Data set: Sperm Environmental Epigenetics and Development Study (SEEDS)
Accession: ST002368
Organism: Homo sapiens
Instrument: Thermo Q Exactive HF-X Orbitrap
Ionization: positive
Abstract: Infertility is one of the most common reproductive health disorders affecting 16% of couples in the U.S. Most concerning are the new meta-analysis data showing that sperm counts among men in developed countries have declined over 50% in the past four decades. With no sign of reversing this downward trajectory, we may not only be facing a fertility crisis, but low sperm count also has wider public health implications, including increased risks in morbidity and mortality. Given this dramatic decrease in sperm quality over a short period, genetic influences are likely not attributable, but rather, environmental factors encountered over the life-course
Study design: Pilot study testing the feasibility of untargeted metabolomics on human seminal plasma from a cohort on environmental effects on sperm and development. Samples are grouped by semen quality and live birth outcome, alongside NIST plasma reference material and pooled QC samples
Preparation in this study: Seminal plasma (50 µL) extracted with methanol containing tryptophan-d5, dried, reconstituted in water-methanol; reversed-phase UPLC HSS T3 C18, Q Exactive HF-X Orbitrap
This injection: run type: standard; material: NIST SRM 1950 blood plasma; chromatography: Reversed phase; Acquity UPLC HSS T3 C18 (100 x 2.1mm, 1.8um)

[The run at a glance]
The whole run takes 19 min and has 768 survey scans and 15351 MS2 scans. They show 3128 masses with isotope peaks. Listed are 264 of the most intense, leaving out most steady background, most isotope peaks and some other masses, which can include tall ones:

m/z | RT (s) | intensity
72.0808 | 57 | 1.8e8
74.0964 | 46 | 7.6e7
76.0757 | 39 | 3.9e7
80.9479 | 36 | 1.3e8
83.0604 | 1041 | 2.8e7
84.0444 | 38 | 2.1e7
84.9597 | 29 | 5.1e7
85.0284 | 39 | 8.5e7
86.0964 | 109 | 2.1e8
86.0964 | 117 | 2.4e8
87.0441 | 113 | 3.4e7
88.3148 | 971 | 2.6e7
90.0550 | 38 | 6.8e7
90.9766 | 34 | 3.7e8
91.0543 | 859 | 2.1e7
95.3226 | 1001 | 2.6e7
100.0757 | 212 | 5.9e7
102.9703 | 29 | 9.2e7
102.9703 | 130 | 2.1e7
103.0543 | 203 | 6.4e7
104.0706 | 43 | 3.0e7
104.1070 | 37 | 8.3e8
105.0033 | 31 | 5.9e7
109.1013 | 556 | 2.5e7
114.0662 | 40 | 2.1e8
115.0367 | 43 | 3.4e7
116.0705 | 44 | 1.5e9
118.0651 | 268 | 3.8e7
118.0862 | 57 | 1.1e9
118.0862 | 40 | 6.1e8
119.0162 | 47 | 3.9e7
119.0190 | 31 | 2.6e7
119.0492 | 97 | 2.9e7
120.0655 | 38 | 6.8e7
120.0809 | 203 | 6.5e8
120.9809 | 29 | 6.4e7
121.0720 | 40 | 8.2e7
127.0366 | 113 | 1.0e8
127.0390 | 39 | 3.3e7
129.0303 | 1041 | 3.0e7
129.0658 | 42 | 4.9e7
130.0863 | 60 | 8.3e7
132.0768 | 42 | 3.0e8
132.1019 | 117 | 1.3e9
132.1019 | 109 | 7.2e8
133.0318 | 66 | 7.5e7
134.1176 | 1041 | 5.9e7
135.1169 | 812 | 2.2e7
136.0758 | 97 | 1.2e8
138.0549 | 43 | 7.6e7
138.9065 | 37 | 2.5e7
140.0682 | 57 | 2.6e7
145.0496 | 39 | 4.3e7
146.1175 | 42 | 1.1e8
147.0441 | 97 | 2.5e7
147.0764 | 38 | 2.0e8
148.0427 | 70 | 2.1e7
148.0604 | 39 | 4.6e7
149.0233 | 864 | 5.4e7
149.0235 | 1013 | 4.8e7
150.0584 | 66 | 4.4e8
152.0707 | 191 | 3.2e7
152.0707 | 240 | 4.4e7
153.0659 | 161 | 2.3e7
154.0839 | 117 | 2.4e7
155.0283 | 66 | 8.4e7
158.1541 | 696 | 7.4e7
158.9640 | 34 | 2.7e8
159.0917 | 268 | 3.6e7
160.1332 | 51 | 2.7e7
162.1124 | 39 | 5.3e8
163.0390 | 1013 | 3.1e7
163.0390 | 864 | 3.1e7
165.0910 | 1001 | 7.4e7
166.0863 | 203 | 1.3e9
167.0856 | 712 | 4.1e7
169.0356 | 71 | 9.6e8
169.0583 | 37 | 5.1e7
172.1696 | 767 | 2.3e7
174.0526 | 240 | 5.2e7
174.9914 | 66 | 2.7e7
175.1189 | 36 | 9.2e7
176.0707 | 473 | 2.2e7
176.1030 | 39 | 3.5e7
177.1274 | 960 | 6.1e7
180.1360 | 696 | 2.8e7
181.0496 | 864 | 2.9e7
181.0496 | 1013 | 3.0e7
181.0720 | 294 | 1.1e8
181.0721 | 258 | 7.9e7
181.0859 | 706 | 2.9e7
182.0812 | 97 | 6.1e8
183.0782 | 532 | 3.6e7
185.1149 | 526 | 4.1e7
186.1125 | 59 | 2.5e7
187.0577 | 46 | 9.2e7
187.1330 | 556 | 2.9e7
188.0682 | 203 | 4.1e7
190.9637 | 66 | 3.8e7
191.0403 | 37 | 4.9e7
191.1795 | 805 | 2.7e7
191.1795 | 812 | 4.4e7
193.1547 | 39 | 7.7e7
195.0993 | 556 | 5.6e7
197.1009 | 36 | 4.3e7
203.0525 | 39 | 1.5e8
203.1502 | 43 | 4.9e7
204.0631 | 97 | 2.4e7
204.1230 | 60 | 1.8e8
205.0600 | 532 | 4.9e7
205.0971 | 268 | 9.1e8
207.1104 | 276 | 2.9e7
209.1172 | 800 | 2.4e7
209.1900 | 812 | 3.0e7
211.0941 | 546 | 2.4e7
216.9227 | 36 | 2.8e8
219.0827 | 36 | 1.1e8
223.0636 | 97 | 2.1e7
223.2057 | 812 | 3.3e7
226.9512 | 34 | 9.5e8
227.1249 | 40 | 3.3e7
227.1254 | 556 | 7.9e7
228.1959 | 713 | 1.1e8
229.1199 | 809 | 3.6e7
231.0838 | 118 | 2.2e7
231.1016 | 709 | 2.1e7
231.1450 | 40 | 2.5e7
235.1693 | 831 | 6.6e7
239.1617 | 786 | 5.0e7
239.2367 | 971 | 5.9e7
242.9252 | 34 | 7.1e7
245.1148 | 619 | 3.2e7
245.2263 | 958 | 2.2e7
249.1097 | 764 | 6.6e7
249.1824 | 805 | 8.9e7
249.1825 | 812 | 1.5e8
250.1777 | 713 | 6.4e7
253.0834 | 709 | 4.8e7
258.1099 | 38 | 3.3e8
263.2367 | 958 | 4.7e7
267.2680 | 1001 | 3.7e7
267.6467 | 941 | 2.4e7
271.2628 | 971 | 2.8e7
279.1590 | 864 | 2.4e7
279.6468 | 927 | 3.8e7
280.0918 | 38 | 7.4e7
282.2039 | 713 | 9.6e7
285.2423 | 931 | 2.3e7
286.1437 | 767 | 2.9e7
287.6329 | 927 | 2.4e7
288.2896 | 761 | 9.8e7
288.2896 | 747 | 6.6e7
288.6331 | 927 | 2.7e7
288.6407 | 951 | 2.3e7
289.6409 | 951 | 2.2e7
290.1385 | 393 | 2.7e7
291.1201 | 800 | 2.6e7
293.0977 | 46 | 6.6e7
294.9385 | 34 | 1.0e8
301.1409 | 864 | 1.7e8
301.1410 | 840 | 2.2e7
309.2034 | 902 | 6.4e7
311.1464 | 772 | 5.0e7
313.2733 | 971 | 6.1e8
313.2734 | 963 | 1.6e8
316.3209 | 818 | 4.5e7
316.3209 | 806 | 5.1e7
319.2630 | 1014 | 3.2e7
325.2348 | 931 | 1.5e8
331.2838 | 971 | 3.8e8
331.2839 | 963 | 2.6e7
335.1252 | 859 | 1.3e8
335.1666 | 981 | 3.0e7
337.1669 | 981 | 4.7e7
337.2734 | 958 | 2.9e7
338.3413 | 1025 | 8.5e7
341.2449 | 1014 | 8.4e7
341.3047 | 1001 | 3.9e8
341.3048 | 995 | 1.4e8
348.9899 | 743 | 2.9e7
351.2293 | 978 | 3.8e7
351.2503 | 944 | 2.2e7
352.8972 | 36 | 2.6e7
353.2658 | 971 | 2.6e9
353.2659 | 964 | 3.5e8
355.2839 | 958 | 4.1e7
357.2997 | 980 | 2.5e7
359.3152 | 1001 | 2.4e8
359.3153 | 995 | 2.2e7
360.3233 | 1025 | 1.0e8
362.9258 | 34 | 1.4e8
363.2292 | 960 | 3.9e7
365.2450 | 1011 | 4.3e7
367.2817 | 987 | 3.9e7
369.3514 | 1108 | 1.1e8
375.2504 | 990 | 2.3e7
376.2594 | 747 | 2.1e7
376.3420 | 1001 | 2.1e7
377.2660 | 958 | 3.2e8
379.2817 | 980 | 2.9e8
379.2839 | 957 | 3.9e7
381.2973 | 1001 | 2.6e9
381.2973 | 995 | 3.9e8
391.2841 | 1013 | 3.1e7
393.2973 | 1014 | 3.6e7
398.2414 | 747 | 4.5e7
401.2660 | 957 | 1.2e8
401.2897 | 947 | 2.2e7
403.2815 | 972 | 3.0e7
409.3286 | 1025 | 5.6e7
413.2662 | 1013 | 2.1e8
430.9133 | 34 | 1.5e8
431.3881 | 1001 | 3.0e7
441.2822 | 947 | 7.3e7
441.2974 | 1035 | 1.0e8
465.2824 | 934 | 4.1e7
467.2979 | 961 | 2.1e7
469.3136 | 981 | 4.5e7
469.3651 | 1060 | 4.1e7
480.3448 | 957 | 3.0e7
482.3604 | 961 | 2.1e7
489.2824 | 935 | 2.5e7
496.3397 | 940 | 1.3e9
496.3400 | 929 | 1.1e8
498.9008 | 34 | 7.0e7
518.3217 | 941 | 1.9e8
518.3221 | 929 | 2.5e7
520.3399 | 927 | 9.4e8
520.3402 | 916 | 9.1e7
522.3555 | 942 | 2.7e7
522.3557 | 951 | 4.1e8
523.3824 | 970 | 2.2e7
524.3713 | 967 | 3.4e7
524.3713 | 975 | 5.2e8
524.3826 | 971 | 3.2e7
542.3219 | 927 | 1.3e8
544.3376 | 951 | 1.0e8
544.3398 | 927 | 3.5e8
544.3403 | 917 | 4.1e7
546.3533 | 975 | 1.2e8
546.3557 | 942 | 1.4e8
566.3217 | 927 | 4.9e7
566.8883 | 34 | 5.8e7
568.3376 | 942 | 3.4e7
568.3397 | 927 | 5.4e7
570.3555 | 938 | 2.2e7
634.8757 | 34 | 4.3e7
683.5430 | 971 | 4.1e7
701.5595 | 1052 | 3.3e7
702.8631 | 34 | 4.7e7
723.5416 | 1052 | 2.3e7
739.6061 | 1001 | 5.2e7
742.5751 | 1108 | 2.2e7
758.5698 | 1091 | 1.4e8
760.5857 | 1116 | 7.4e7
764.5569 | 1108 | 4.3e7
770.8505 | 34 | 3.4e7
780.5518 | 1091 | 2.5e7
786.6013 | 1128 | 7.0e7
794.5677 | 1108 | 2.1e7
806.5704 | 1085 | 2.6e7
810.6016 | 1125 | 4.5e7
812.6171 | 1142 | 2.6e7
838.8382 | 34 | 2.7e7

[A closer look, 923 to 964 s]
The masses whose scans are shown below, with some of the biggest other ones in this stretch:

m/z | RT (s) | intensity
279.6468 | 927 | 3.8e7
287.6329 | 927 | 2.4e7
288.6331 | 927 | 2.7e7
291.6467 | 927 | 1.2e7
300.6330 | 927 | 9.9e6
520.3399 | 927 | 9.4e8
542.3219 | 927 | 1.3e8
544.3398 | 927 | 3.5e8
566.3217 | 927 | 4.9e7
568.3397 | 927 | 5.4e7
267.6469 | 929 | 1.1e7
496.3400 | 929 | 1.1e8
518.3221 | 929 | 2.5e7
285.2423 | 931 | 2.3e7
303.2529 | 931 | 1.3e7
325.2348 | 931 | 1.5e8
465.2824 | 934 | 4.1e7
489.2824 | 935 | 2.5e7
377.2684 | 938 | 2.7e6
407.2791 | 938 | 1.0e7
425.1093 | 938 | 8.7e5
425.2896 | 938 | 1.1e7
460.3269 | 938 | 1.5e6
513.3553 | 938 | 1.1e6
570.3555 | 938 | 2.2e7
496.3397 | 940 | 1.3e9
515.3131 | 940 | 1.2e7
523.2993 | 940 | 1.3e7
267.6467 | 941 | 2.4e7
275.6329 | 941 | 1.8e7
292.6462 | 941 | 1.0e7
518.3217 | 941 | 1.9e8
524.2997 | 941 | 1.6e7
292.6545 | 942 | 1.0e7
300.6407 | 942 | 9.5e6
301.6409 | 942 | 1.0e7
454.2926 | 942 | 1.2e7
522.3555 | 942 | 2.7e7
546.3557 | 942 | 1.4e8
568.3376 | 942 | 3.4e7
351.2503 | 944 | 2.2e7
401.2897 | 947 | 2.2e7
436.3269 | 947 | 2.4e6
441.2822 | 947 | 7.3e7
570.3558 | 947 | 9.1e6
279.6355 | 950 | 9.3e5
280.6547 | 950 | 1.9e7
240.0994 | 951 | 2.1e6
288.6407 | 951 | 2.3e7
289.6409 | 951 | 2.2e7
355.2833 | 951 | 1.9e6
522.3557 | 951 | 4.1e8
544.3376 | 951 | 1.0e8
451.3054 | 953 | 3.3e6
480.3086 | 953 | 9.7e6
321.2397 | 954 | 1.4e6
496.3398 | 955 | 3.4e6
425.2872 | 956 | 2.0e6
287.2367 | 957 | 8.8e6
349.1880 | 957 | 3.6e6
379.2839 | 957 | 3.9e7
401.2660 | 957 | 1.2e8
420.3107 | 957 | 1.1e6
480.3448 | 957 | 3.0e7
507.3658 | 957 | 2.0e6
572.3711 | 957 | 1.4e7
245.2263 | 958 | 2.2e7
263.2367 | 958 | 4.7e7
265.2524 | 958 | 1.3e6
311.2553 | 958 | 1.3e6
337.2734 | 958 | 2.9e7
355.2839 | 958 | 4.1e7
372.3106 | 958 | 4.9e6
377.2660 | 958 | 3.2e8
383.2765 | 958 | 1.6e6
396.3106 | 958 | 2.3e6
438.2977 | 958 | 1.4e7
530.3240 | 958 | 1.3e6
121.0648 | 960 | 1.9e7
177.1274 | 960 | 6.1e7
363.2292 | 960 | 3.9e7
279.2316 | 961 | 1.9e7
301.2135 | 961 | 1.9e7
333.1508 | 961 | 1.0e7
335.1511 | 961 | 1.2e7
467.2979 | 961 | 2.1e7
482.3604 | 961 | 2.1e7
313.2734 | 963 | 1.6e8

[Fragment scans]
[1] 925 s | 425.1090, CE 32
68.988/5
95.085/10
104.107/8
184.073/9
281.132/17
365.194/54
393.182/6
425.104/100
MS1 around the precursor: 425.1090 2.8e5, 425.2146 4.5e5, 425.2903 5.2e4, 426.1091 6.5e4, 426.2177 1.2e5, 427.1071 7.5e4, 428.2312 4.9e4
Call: Fragments with one fitting formula: 104.107 C5H14NO+, 95.085 C7H11+. The spectrum may be mixed.

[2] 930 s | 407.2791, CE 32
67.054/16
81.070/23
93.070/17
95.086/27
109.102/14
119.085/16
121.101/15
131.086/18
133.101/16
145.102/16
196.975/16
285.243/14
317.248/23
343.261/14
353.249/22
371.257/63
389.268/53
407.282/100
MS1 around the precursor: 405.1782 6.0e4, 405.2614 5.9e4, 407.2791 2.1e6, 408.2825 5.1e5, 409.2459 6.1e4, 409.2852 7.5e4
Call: Losses from the precursor: H2O to 389.268. Fragments with one fitting formula: 145.102 C11H13+, 133.101 C10H13+, 131.086 C10H11+, 121.101 C9H13+, 119.085 C9H11+, 109.102 C8H13+, 95.086 C7H11+, 93.070 C7H9+, 81.070 C6H9+, 67.054 C5H7+.

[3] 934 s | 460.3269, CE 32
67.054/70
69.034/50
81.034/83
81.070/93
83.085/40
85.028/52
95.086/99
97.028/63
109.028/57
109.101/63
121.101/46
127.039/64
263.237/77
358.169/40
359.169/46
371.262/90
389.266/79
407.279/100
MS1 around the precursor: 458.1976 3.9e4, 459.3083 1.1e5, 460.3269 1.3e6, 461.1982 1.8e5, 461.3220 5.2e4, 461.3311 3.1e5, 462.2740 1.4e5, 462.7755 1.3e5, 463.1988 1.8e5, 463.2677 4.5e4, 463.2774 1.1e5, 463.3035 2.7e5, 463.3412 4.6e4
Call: A weak lead: FA 18:2 ester of glucose, C24H42O7, [M+NH4]+.
Peak formulas, by exact mass:
- 67.054 C5H7+
- 69.034 C4H5O+
- 81.034 C5H5O+
- 81.070 C6H9+
- 83.085 C6H11+
- 85.028 C4H5O2+
- 95.086 C7H11+
- 97.028 C5H5O2+
- 109.028 C6H5O2+
- 109.101 C8H13+
- 121.101 C9H13+
- 127.039 C6H7O3+
- 263.237 C18H31O+ (C6H15NO6 lost)
- 407.279 C24H39O5+ (2 H2O + NH3 lost)

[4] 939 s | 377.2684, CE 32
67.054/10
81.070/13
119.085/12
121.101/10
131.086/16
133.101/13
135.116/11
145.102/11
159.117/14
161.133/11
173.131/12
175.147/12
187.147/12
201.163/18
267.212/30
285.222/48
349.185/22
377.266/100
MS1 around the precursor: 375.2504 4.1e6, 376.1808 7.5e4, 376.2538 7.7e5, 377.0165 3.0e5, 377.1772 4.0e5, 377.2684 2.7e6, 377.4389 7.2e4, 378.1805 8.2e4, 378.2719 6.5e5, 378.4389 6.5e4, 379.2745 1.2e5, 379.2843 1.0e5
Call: Fragments with one fitting formula: 161.133 C12H17+, 159.117 C12H15+, 135.116 C10H15+, 133.101 C10H13+, 131.086 C10H11+, 121.101 C9H13+, 119.085 C9H11+, 81.070 C6H9+, 67.054 C5H7+.

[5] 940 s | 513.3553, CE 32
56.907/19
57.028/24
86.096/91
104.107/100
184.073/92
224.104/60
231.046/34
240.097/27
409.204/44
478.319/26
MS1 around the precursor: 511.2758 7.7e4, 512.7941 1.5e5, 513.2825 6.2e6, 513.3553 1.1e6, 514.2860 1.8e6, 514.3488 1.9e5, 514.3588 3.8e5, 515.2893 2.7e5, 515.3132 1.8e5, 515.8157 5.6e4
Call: Fragments with one fitting formula: 104.107 C5H14NO+. The spectrum may be mixed.

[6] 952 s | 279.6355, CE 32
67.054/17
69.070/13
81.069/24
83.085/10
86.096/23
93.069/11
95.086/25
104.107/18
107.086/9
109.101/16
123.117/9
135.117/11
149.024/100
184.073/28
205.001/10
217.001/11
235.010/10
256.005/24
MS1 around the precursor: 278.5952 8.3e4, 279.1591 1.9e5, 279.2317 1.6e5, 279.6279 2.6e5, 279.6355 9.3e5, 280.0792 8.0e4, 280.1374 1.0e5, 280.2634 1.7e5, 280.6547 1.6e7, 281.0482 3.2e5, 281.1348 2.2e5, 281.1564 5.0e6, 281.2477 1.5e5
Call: Fragments with one fitting formula: 69.070 C5H9+, 67.054 C5H7+. The spectrum may be mixed.

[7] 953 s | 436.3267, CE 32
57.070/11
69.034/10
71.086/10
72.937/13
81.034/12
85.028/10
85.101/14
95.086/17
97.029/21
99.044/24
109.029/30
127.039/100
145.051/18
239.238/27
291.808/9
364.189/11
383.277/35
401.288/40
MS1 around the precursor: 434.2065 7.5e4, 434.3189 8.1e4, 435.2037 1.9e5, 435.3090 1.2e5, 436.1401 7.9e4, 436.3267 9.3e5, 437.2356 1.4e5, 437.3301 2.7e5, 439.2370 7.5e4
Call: Likely formula C22H42O7 ([M+NH4]+, ion C22H46NO7+).
Possible structures for C22H42O7 [M+NH4]+ (probability):
- CCCCCCCCCCCCCCCC(=O)OCC1OC(O)C(O)C(O)C1O, p=0.08
- CCCCCCCCCCCCCCCC(=O)OC1C(O)C(O)C(O)C(O)C1O, p=0.03
- not listed, p=0.89
Peak formulas, by exact mass:
- 57.070 C4H9+
- 69.034 C4H5O+
- 71.086 C5H11+
- 81.034 C5H5O+
- 85.028 C4H5O2+
- 85.101 C6H13+
- 95.086 C7H11+
- 97.029 C5H5O2+
- 99.044 C5H7O2+
- 109.029 C6H5O2+
- 127.039 C6H7O3+
- 239.238 C16H31O+ (C6H15NO6 lost)

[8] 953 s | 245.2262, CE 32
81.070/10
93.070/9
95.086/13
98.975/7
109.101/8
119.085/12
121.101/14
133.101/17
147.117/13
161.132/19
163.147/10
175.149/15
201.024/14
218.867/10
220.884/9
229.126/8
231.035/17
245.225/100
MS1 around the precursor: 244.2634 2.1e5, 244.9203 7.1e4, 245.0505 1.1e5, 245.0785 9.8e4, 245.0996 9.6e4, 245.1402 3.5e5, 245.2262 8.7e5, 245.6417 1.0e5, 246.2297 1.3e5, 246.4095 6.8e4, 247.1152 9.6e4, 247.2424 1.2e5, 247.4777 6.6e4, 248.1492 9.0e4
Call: Ion formula C18H29+; adduct and structure open.
Peak formulas, by exact mass:
- 81.070 C6H9+ (C12H20 lost)
- 93.070 C7H9+ (C11H20 lost)
- 95.086 C7H11+ (C11H18 lost)
- 109.101 C8H13+ (C10H16 lost)
- 119.085 C9H11+ (C9H18 lost)
- 121.101 C9H13+ (C9H16 lost)
- 133.101 C10H13+ (C8H16 lost)
- 147.117 C11H15+ (C7H14 lost)
- 161.132 C12H17+ (C6H12 lost)
- 163.147 C12H19+ (C6H10 lost)
- 175.149 C13H19+ (C5H10 lost)
- 245.225 C18H29+ precursor

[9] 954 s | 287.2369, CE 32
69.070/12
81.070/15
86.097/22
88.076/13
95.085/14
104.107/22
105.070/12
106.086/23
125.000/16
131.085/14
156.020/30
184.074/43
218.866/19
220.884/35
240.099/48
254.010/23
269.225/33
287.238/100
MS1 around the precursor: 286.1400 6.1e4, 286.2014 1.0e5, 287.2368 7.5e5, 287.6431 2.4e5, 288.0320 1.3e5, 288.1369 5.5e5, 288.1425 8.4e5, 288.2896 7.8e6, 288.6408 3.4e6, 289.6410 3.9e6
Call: Fragments with one fitting formula: 131.085 C10H11+, 105.070 C8H9+, 95.085 C7H11+, 86.097 C5H12N+, 81.070 C6H9+, 69.070 C5H9+.

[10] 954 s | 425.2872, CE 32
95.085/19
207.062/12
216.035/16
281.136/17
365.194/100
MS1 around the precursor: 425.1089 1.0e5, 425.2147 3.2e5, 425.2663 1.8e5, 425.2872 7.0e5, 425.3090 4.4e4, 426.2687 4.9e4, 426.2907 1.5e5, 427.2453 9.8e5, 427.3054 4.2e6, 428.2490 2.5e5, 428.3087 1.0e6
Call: Ion formula C22H42NaO6+; adduct and structure open. Another ion of the same compound would help confirm this.

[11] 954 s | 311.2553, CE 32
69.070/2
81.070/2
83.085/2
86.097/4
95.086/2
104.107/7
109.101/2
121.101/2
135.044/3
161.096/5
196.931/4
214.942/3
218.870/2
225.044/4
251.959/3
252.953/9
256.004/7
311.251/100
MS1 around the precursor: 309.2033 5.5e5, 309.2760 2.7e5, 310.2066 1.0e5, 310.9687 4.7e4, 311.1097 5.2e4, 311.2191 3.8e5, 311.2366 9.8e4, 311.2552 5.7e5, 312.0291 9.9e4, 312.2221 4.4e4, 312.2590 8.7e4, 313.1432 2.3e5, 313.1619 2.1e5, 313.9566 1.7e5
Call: Fragments with one fitting formula: 109.101 C8H13+, 104.107 C5H14NO+, 95.086 C7H11+, 86.097 C5H12N+, 83.085 C6H11+, 81.070 C6H9+, 69.070 C5H9+. The spectrum may be mixed.

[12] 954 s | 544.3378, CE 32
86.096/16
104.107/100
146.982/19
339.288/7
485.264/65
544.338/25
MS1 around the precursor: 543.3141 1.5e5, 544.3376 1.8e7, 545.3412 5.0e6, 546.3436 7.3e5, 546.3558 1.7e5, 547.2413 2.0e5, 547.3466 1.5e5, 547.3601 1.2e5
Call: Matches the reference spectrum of LPC 18:1: C26H52NO7P, ion [M+Na]+. Compound class: lysophosphatidylcholine.
Peak formulas, by exact mass:
- 86.096 C5H12N+
- 104.107 C5H14NO+
- 146.982 C2H5NaO4P+
- 339.288 C21H39O3+
- 485.264 C23H43NaO7P+ (C3H9N lost)
- 544.338 C26H52NNaO7P+ precursor

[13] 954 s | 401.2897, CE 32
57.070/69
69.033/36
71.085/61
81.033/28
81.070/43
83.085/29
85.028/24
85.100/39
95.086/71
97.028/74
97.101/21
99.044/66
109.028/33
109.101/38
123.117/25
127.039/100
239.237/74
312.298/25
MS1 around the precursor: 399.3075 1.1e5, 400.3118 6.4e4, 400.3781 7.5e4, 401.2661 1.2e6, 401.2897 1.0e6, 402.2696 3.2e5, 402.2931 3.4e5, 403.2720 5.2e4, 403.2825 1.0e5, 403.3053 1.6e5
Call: Comes out with scan 7, and the two masses fit one molecule, C22H42O7, as [M+NH4]+ there and [M+H-H2O]+ here. The ion is then C22H41O6+.
Peak formulas, by exact mass:
- 57.070 C4H9+
- 69.033 C4H5O+
- 71.085 C5H11+
- 81.033 C5H5O+
- 81.070 C6H9+
- 83.085 C6H11+
- 85.028 C4H5O2+
- 85.100 C6H13+
- 95.086 C7H11+
- 97.028 C5H5O2+
- 97.101 C7H13+
- 99.044 C5H7O2+
- 109.028 C6H5O2+
- 109.101 C8H13+
- 123.117 C9H15+
- 127.039 C6H7O3+
- 239.237 C16H31O+ (C6H10O5 lost)

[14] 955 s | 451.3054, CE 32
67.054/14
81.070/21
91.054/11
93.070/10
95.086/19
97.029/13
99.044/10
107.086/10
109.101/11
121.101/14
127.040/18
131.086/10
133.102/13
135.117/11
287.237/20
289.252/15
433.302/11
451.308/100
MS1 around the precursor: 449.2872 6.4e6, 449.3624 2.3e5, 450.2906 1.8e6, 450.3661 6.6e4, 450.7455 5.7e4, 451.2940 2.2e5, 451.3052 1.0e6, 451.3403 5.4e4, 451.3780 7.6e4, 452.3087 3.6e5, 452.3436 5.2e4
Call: Ion formula C26H43O6+; adduct and structure open.
Peak formulas, by exact mass:
- 67.054 C5H7+
- 81.070 C6H9+
- 91.054 C7H7+
- 93.070 C7H9+
- 95.086 C7H11+
- 97.029 C5H5O2+
- 99.044 C5H7O2+
- 107.086 C8H11+
- 109.101 C8H13+
- 121.101 C9H13+
- 127.040 C6H7O3+
- 131.086 C10H11+
- 133.102 C10H13+
- 135.117 C10H15+
- 287.237 C20H31O+ (C6H12O5 lost)
- 289.252 C20H33O+ (C6H10O5 lost)
- 451.308 C26H43O6+ precursor

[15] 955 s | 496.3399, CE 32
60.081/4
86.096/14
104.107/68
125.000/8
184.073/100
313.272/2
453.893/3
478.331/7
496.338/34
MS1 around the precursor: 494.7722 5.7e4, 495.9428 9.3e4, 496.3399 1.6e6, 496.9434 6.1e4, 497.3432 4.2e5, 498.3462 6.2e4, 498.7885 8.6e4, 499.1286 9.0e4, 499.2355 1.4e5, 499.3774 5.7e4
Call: Fragments are those of a lysophosphatidylcholine. Mass fits LPC 16:0, C24H50NO7P, as [M+H]+. Branching and the place of the chain on the backbone are not determined.
Peak formulas, by exact mass:
- 60.081 C3H10N+
- 86.096 C5H12N+
- 104.107 C5H14NO+
- 125.000 C2H6O4P+
- 184.073 C5H15NO4P+
- 478.331 C24H49NO6P+ (H2O lost)
- 496.338 C24H51NO7P+ precursor

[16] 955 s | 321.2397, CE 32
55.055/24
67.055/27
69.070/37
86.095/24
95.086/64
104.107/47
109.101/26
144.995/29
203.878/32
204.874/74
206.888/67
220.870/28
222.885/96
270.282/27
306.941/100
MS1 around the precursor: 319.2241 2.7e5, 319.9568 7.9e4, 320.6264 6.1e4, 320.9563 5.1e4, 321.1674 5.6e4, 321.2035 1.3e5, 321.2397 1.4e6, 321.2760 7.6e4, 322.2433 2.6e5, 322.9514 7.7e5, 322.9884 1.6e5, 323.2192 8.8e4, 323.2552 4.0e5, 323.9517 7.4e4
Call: Fragments with one fitting formula: 109.101 C8H13+, 104.107 C5H14NO+, 95.086 C7H11+, 67.055 C5H7+, 55.055 C4H7+.

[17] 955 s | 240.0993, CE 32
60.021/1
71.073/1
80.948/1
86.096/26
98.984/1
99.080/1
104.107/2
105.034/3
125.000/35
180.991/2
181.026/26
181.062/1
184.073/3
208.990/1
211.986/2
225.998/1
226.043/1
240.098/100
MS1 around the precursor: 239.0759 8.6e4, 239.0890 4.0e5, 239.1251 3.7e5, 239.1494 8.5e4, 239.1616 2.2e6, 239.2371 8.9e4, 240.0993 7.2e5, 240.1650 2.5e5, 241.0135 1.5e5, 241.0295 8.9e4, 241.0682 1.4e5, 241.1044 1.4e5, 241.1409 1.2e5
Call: Tentatively C[N+](C)(C)CCOP(=O)(O)OCCC=O or a related isomer (C8H19NO5P, [M]+). Class: Organic phosphoric acids and derivatives.
Peak formulas, by exact mass:
- 86.096 C5H12N+ (C3H7O5P lost)
- 104.107 C5H14NO+ (C3H5O4P lost)
- 105.034 C7H5O+
- 125.000 C2H6O4P+ (C6H13NO lost)
- 181.026 C5H10O5P+ (C3H9N lost)
- 184.073 C5H15NO4P+ (C3H4O lost)
- 240.098 C8H19NO5P+ precursor

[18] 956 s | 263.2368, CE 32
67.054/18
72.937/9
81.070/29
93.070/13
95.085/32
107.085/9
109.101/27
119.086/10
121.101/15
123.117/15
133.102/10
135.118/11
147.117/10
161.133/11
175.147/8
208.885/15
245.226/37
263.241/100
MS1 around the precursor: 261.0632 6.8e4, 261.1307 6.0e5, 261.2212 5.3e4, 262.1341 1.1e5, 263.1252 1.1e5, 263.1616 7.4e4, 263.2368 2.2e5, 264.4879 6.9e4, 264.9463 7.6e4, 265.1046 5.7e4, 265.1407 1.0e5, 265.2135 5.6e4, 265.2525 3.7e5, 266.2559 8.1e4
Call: Candidate ion formulas, none certain: C18H31O+, score 0.97. Assuming C18H31O+: fragment formulas: 245.226 C18H29+, 161.133 C12H17+, 147.117 C11H15+, 135.118 C10H15+, 133.102 C10H13+, 123.117 C9H15+, 121.101 C9H13+, 119.086 C9H11+, 109.101 C8H13+, 107.085 C8H11+, 95.085 C7H11+, 93.070 C7H9+, 81.070 C6H9+, 67.054 C5H7+. Losses from the precursor: H2O to 245.226.

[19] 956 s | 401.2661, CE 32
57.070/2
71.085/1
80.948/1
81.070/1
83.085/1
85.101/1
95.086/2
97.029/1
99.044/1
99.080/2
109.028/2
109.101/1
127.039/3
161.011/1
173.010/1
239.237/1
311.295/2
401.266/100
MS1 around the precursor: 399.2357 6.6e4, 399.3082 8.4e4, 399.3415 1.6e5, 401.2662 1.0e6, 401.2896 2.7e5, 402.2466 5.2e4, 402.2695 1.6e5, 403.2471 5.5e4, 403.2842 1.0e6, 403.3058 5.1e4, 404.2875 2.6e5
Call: A weak lead: MG 20:4, C23H38O4, [M+Na]+. Another ion of the same compound would help confirm this.
Peak formulas, by exact mass:
- 57.070 C4H9+
- 71.085 C5H11+
- 81.070 C6H9+
- 83.085 C6H11+
- 85.101 C6H13+
- 95.086 C7H11+
- 97.029 C5H5O2+
- 99.044 C5H7O2+
- 99.080 C6H11O+
- 109.028 C6H5O2+
- 109.101 C8H13+
- 127.039 C6H7O3+
- 239.237 C16H31O+ (C7H7NaO3 lost)
- 401.266 C23H38NaO4+ precursor

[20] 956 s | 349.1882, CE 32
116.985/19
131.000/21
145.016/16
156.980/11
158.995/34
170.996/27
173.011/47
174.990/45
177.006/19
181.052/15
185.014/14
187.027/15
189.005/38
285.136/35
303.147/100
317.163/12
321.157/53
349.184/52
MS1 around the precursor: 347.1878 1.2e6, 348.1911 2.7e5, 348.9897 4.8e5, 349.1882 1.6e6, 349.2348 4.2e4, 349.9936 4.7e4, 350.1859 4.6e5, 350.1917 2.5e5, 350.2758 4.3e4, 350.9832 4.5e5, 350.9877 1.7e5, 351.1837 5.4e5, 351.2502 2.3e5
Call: Candidate ion formulas, none certain: C16H30ClN2O4+, score 0.23. Losses from the precursor: C2H4 to 321.157, CH4O to 317.163, C2H6O to 303.147.

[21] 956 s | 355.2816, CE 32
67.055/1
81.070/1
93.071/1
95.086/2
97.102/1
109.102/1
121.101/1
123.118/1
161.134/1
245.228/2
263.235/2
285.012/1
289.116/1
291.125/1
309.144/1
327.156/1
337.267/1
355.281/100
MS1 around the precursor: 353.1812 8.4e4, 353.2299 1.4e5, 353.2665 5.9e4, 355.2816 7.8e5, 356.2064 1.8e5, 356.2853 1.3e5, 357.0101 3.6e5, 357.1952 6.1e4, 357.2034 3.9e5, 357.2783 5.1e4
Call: Reads as siloxane background ion. A better scan would help confirm this.

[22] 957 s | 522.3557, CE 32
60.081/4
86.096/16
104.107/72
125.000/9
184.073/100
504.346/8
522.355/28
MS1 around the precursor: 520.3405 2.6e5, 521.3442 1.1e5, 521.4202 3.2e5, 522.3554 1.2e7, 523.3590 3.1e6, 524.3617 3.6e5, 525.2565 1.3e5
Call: Elutes with scan 12, and the two masses fit one molecule, C26H52NO7P, as [M+Na]+ there and [M+H]+ here. lysophosphatidylcholine; LPC 18:1; C26H52NO7P; [M+H]+.
Peak formulas, by exact mass:
- 86.096 C5H12N+
- 104.107 C5H14NO+
- 125.000 C2H6O4P+
- 184.073 C5H15NO4P+
- 504.346 C26H51NO6P+ (H2O lost)
- 522.355 C26H53NO7P+ precursor

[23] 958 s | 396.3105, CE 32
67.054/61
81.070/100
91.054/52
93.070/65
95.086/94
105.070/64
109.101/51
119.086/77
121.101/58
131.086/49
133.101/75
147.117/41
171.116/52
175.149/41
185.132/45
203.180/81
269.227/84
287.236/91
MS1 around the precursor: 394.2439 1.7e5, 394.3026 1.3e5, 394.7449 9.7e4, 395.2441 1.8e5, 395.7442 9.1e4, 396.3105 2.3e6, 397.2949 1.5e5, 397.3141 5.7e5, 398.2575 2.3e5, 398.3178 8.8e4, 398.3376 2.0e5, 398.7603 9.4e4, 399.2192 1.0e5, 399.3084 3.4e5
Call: Comes out with scan 19, and the two masses fit one molecule, C23H38O4, as [M+Na]+ there and [M+NH4]+ here. Likely the lipid MG 20:4 (C23H38O4, [M+NH4]+).
Peak formulas, by exact mass:
- 67.054 C5H7+
- 81.070 C6H9+
- 91.054 C7H7+
- 93.070 C7H9+
- 95.086 C7H11+
- 105.070 C8H9+
- 109.101 C8H13+
- 119.086 C9H11+
- 121.101 C9H13+
- 131.086 C10H11+
- 133.101 C10H13+
- 147.117 C11H15+
- 171.116 C13H15+
- 175.149 C13H19+
- 185.132 C14H17+
- 203.180 C15H23+ (C8H19NO4 lost)
- 269.227 C20H29+
- 287.236 C20H31O+

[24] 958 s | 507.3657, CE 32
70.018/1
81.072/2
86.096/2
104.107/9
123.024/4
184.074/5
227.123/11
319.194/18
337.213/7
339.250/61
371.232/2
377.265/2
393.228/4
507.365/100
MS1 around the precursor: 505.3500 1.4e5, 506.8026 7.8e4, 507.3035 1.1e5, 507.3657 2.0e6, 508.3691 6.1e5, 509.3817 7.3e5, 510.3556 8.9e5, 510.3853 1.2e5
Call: Best ion formula, uncertain: C28H52NaO6+. This spectrum alone may not be enough to confirm it.
Peak formulas, by exact mass:
- 339.250 C18H36NaO4+ (C10H16O2 lost)
- 507.365 C28H52NaO6+ precursor

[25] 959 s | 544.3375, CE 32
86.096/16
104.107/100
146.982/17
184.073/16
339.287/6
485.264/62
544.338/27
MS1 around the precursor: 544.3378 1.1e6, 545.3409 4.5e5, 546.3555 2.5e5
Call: C26H52NO7P, seen as [M+Na]+: LPC 18:1. The chain is known only by its carbons and double bonds. Belongs to lysophosphatidylcholine.
Peak formulas, by exact mass:
- 86.096 C5H12N+
- 104.107 C5H14NO+
- 146.982 C2H5NaO4P+
- 339.287 C19H40NaO3+
- 485.264 C23H43NaO7P+ (C3H9N lost)
- 544.338 C26H52NNaO7P+ precursor

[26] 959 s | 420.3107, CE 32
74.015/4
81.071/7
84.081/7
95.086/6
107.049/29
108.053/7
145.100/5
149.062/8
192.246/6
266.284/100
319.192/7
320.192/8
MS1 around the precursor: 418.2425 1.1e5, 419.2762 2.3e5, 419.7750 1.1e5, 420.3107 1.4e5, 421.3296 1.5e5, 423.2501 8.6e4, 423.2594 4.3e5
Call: Best ion formula, uncertain: C25H42NO4+.
Peak formulas, by exact mass:
- 81.071 C6H9+
- 84.081 C5H10N+
- 95.086 C7H11+
- 107.049 C7H7O+
- 145.100 C11H13+
- 266.284 C18H36N+ (C7H6O4 lost)

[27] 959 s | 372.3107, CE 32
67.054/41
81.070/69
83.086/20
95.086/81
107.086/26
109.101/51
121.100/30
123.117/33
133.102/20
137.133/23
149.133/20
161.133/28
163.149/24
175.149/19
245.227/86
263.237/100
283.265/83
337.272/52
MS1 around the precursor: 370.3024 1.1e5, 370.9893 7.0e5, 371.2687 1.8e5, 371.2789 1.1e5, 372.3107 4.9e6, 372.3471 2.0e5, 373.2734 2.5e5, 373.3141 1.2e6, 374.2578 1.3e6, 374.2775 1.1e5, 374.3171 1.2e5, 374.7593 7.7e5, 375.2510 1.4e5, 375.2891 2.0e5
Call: A weak lead: MG 18:2, C21H38O4, [M+NH4]+.
Peak formulas, by exact mass:
- 67.054 C5H7+
- 81.070 C6H9+
- 83.086 C6H11+
- 95.086 C7H11+
- 107.086 C8H11+
- 109.101 C8H13+
- 121.100 C9H13+
- 123.117 C9H15+
- 133.102 C10H13+
- 137.133 C10H17+
- 149.133 C11H17+
- 161.133 C12H17+
- 163.149 C12H19+
- 175.149 C13H19+
- 245.227 C18H29+
- 263.237 C18H31O+

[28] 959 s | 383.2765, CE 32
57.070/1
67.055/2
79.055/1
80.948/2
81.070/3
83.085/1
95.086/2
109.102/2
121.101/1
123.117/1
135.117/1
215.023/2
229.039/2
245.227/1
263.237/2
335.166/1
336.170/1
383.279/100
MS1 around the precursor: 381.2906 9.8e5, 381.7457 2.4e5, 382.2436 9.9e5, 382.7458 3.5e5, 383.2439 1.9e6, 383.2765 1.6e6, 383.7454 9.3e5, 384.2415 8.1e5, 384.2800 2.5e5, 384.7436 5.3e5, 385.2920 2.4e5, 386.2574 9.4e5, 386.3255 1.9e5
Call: Best ion formula, uncertain: C20H40NaO5+. This spectrum alone may not be enough to confirm it. The spectrum may be mixed.
Peak formulas, by exact mass:
- 57.070 C4H9+
- 67.055 C5H7+
- 79.055 C6H7+
- 81.070 C6H9+
- 83.085 C6H11+
- 95.086 C7H11+
- 109.102 C8H13+
- 121.101 C9H13+
- 123.117 C9H15+
- 135.117 C10H15+
- 245.227 C18H29+
- 263.237 C18H31O+
- 383.279 C20H40NaO5+ precursor

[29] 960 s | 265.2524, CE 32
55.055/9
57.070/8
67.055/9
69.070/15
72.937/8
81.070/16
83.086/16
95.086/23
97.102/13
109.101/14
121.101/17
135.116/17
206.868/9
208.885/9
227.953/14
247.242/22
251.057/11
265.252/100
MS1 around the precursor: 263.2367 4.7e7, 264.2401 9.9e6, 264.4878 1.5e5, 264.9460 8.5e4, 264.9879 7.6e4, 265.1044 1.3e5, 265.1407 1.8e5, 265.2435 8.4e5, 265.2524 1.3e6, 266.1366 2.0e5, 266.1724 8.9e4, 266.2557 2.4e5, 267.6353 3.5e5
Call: Ion formula C18H33O+; adduct and structure open.
Peak formulas, by exact mass:
- 55.055 C4H7+
- 57.070 C4H9+
- 67.055 C5H7+ (C13H26O lost)
- 69.070 C5H9+ (C13H24O lost)
- 81.070 C6H9+ (C12H24O lost)
- 83.086 C6H11+ (C12H22O lost)
- 95.086 C7H11+ (C11H22O lost)
- 97.102 C7H13+ (C11H20O lost)
- 109.101 C8H13+ (C10H20O lost)
- 121.101 C9H13+ (C9H20O lost)
- 135.116 C10H15+ (C8H18O lost)
- 247.242 C18H31+ (H2O lost)
- 265.252 C18H33O+ precursor

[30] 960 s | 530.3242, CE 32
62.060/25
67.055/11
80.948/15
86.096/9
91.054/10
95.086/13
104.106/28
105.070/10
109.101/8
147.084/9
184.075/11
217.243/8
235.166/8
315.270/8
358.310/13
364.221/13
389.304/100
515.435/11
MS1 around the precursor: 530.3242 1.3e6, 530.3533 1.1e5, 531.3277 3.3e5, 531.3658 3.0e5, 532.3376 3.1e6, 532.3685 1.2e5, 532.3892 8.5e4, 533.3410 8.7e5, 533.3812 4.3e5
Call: Ion formula C27H49NO7P+; adduct and structure open.

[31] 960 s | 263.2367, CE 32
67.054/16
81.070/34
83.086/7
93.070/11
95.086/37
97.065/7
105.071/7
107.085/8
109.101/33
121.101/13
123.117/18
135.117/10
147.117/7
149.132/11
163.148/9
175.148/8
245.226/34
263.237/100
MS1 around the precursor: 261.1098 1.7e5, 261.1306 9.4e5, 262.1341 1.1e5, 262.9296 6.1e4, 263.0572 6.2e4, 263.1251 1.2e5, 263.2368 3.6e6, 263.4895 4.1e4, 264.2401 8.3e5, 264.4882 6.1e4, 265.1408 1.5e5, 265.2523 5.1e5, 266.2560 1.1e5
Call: Ion formula C18H31O+; adduct and structure open. Class: Fatty Acyls.
Peak formulas, by exact mass:
- 67.054 C5H7+ (C13H24O lost)
- 81.070 C6H9+ (C12H22O lost)
- 83.086 C6H11+ (C12H20O lost)
- 93.070 C7H9+ (C11H22O lost)
- 95.086 C7H11+ (C11H20O lost)
- 97.065 C6H9O+ (C12H22 lost)
- 107.085 C8H11+ (C10H20O lost)
- 109.101 C8H13+ (C10H18O lost)
- 121.101 C9H13+ (C9H18O lost)
- 123.117 C9H15+ (C9H16O lost)
- 135.117 C10H15+ (C8H16O lost)
- 147.117 C11H15+ (C7H16O lost)
- 149.132 C11H17+ (C7H14O lost)
- 163.148 C12H19+ (C6H12O lost)
- 175.148 C13H19+ (C5H12O lost)
- 245.226 C18H29+ (H2O lost)
- 263.237 C18H31O+ precursor

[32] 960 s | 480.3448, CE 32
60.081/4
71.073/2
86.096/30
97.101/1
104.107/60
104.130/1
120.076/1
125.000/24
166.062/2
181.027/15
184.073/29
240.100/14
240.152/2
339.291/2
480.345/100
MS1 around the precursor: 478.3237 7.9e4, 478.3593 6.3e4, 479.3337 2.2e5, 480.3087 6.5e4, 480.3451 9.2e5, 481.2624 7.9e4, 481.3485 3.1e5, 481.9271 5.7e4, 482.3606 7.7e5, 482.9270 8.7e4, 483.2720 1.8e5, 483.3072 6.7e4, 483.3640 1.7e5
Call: Likely formula C24H50NO6P ([M+H]+, ion C24H51NO6P+). Class: Glycerophospholipids.
Peak formulas, by exact mass:
- 60.081 C3H10N+
- 86.096 C5H12N+
- 104.107 C5H14NO+
- 125.000 C2H6O4P+
- 181.027 C5H10O5P+
- 184.073 C5H15NO4P+
- 240.100 C8H19NO5P+
- 480.345 C24H51NO6P+ precursor

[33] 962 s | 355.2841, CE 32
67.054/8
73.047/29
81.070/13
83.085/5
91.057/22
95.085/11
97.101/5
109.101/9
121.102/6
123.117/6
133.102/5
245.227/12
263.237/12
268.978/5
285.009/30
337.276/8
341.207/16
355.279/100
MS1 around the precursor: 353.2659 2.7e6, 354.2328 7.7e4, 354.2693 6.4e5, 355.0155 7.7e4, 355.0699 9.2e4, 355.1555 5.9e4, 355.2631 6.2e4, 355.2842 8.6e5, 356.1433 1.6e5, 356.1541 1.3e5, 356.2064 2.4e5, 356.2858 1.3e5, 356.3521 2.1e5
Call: Appears at about the same time as scan 27, and together they fit one molecule, C21H38O4, as [M+NH4]+ there and [M+H]+ here. From this scan alone: Fragments with one fitting formula: 133.102 C10H13+, 123.117 C9H15+, 121.102 C9H13+, 109.101 C8H13+, 97.101 C7H13+, 95.085 C7H11+, 83.085 C6H11+, 81.070 C6H9+, 67.054 C5H7+.

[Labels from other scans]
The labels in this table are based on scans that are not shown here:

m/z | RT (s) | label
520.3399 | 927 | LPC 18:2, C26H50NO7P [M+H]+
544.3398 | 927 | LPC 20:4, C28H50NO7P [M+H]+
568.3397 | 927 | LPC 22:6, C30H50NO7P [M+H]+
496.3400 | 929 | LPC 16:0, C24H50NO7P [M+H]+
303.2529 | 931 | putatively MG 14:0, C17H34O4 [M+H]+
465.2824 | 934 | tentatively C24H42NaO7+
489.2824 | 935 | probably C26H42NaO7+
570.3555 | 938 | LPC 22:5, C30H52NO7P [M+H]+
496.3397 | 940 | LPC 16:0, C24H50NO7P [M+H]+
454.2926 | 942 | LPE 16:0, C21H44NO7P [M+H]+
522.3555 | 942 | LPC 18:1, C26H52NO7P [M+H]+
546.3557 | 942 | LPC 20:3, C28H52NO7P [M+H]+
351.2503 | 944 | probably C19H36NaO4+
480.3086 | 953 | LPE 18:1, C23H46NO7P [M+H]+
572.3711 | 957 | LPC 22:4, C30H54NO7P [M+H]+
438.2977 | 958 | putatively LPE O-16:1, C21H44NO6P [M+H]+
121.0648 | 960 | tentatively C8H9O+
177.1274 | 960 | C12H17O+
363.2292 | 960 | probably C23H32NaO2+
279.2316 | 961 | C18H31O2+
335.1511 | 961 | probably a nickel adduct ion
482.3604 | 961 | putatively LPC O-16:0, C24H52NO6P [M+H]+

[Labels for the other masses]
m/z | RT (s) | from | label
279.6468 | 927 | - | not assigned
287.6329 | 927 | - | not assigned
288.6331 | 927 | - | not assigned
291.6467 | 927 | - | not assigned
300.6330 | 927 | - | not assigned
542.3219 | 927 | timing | probably [M+Na]+ of the molecule that gives 520.3399 (LPC 18:2)
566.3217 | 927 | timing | probably [M+Na]+ of the molecule that gives 544.3398 (LPC 20:4)
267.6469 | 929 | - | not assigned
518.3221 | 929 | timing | probably [M+Na]+ of the molecule that gives 496.3400 (LPC 16:0)
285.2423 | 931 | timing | probably [M+H-H2O]+ of the molecule that gives 303.2529 (putatively MG 14:0)
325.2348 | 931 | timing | probably [M+Na]+ of the molecule that gives 303.2529 (putatively MG 14:0)
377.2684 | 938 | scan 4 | not assigned
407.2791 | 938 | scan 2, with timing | probably [M+H-2H2O]+ of the molecule that gives 460.3269 (tentatively FA 18:2 ester of glucose)
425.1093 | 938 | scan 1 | not assigned
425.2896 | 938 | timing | probably [M+H-H2O]+ of the molecule that gives 460.3269 (tentatively FA 18:2 ester of glucose)
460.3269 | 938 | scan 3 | tentatively FA 18:2 ester of glucose, C24H42O7 [M+NH4]+
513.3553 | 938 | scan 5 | not assigned
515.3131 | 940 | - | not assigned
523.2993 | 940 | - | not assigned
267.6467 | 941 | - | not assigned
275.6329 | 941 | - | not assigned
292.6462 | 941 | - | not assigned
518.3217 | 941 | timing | probably [M+Na]+ of the molecule that gives 496.3397 (LPC 16:0)
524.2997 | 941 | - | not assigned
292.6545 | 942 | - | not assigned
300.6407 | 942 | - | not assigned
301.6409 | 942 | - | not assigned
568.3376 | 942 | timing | probably [M+Na]+ of the molecule that gives 546.3557 (LPC 20:3)
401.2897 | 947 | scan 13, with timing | probably [M+H-H2O]+ of the molecule that gives 436.3269 (C22H42O7)
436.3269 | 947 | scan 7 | probably C22H42O7 [M+NH4]+
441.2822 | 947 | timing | probably [M+Na]+ of the molecule that gives 436.3269 (C22H42O7)
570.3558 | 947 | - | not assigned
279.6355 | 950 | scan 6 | not assigned
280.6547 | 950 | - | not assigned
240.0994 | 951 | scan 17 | tentatively C[N+](C)(C)CCOP(=O)(O)OCCC=O or an isomer, C8H19NO5P [M]+
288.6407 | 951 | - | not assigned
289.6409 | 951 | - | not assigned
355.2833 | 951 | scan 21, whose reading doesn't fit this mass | not assigned
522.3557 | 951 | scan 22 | LPC 18:1, C26H52NO7P [M+H]+
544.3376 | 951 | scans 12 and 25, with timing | probably [M+Na]+ of the molecule that gives 522.3557 (LPC 18:1)
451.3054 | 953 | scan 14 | C26H43O6+
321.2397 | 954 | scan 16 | not assigned
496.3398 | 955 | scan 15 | LPC 16:0, C24H50NO7P [M+H]+
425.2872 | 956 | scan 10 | probably C22H42NaO6+
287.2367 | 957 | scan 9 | not assigned
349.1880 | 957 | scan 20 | not assigned
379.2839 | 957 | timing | probably [M+H]+ of the molecule that gives 396.3106 (likely MG 20:4)
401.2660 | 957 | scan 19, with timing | probably [M+Na]+ of the molecule that gives 396.3106 (likely MG 20:4)
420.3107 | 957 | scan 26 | tentatively C25H42NO4+
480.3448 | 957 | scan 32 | probably C24H50NO6P [M+H]+
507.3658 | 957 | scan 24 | tentatively C28H52NaO6+
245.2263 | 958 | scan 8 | C18H29+
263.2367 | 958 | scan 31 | C18H31O+
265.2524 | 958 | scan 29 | C18H33O+
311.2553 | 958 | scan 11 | not assigned
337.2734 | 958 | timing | probably [M+H-H2O]+ of the molecule that gives 372.3106 (tentatively MG 18:2)
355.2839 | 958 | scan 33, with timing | probably [M+H]+ of the molecule that gives 372.3106 (tentatively MG 18:2)
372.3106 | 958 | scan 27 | tentatively MG 18:2, C21H38O4 [M+NH4]+
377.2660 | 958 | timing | probably [M+Na]+ of the molecule that gives 372.3106 (tentatively MG 18:2)
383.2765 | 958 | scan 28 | tentatively C20H40NaO5+ (the spectrum may be mixed)
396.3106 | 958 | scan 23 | likely MG 20:4, C23H38O4 [M+NH4]+
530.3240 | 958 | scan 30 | probably C27H49NO7P+
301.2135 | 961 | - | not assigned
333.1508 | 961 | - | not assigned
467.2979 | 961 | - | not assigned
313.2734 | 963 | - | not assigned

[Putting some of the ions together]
- At 927 s, 2 masses probably come from one molecule, LPC 18:2 (C26H50NO7P): 520.3399 [M+H]+ and 542.3219 [M+Na]+.
- At 927 s, 2 masses probably come from one molecule, LPC 20:4 (C28H50NO7P): 544.3398 [M+H]+ and 566.3217 [M+Na]+.
- At 929 s, 2 masses probably come from one molecule, LPC 16:0 (C24H50NO7P): 496.3400 [M+H]+ and 518.3221 [M+Na]+.
- At 931 s, 3 masses probably come from one molecule, putatively MG 14:0 (C17H34O4): 303.2529 [M+H]+, 325.2348 [M+Na]+ and 285.2423 [M+H-H2O]+.
- At 938 s, 3 masses probably come from one molecule, tentatively FA 18:2 ester of glucose (C24H42O7): 460.3269 [M+NH4]+, 425.2896 [M+H-H2O]+ and 407.2791 [M+H-2H2O]+.
- At 940 s, 2 masses probably come from one molecule, LPC 16:0 (C24H50NO7P): 496.3397 [M+H]+ and 518.3217 [M+Na]+.
- At 942 s, 2 masses probably come from one molecule, LPC 20:3 (C28H52NO7P): 546.3557 [M+H]+ and 568.3376 [M+Na]+.
- At 947 s, 3 masses probably come from one molecule, C22H42O7: 436.3269 [M+NH4]+, 441.2822 [M+Na]+ and 401.2897 [M+H-H2O]+.
- At 951 s, 2 masses probably come from one molecule, LPC 18:1 (C26H52NO7P): 522.3557 [M+H]+ and 544.3376 [M+Na]+.
- At 958 s, 3 masses probably come from one molecule, likely MG 20:4 (C23H38O4): 396.3106 [M+NH4]+, 379.2839 [M+H]+ and 401.2660 [M+Na]+.
- At 958 s, 4 masses probably come from one molecule, tentatively MG 18:2 (C21H38O4): 372.3106 [M+NH4]+, 355.2839 [M+H]+, 377.2660 [M+Na]+ and 337.2734 [M+H-H2O]+.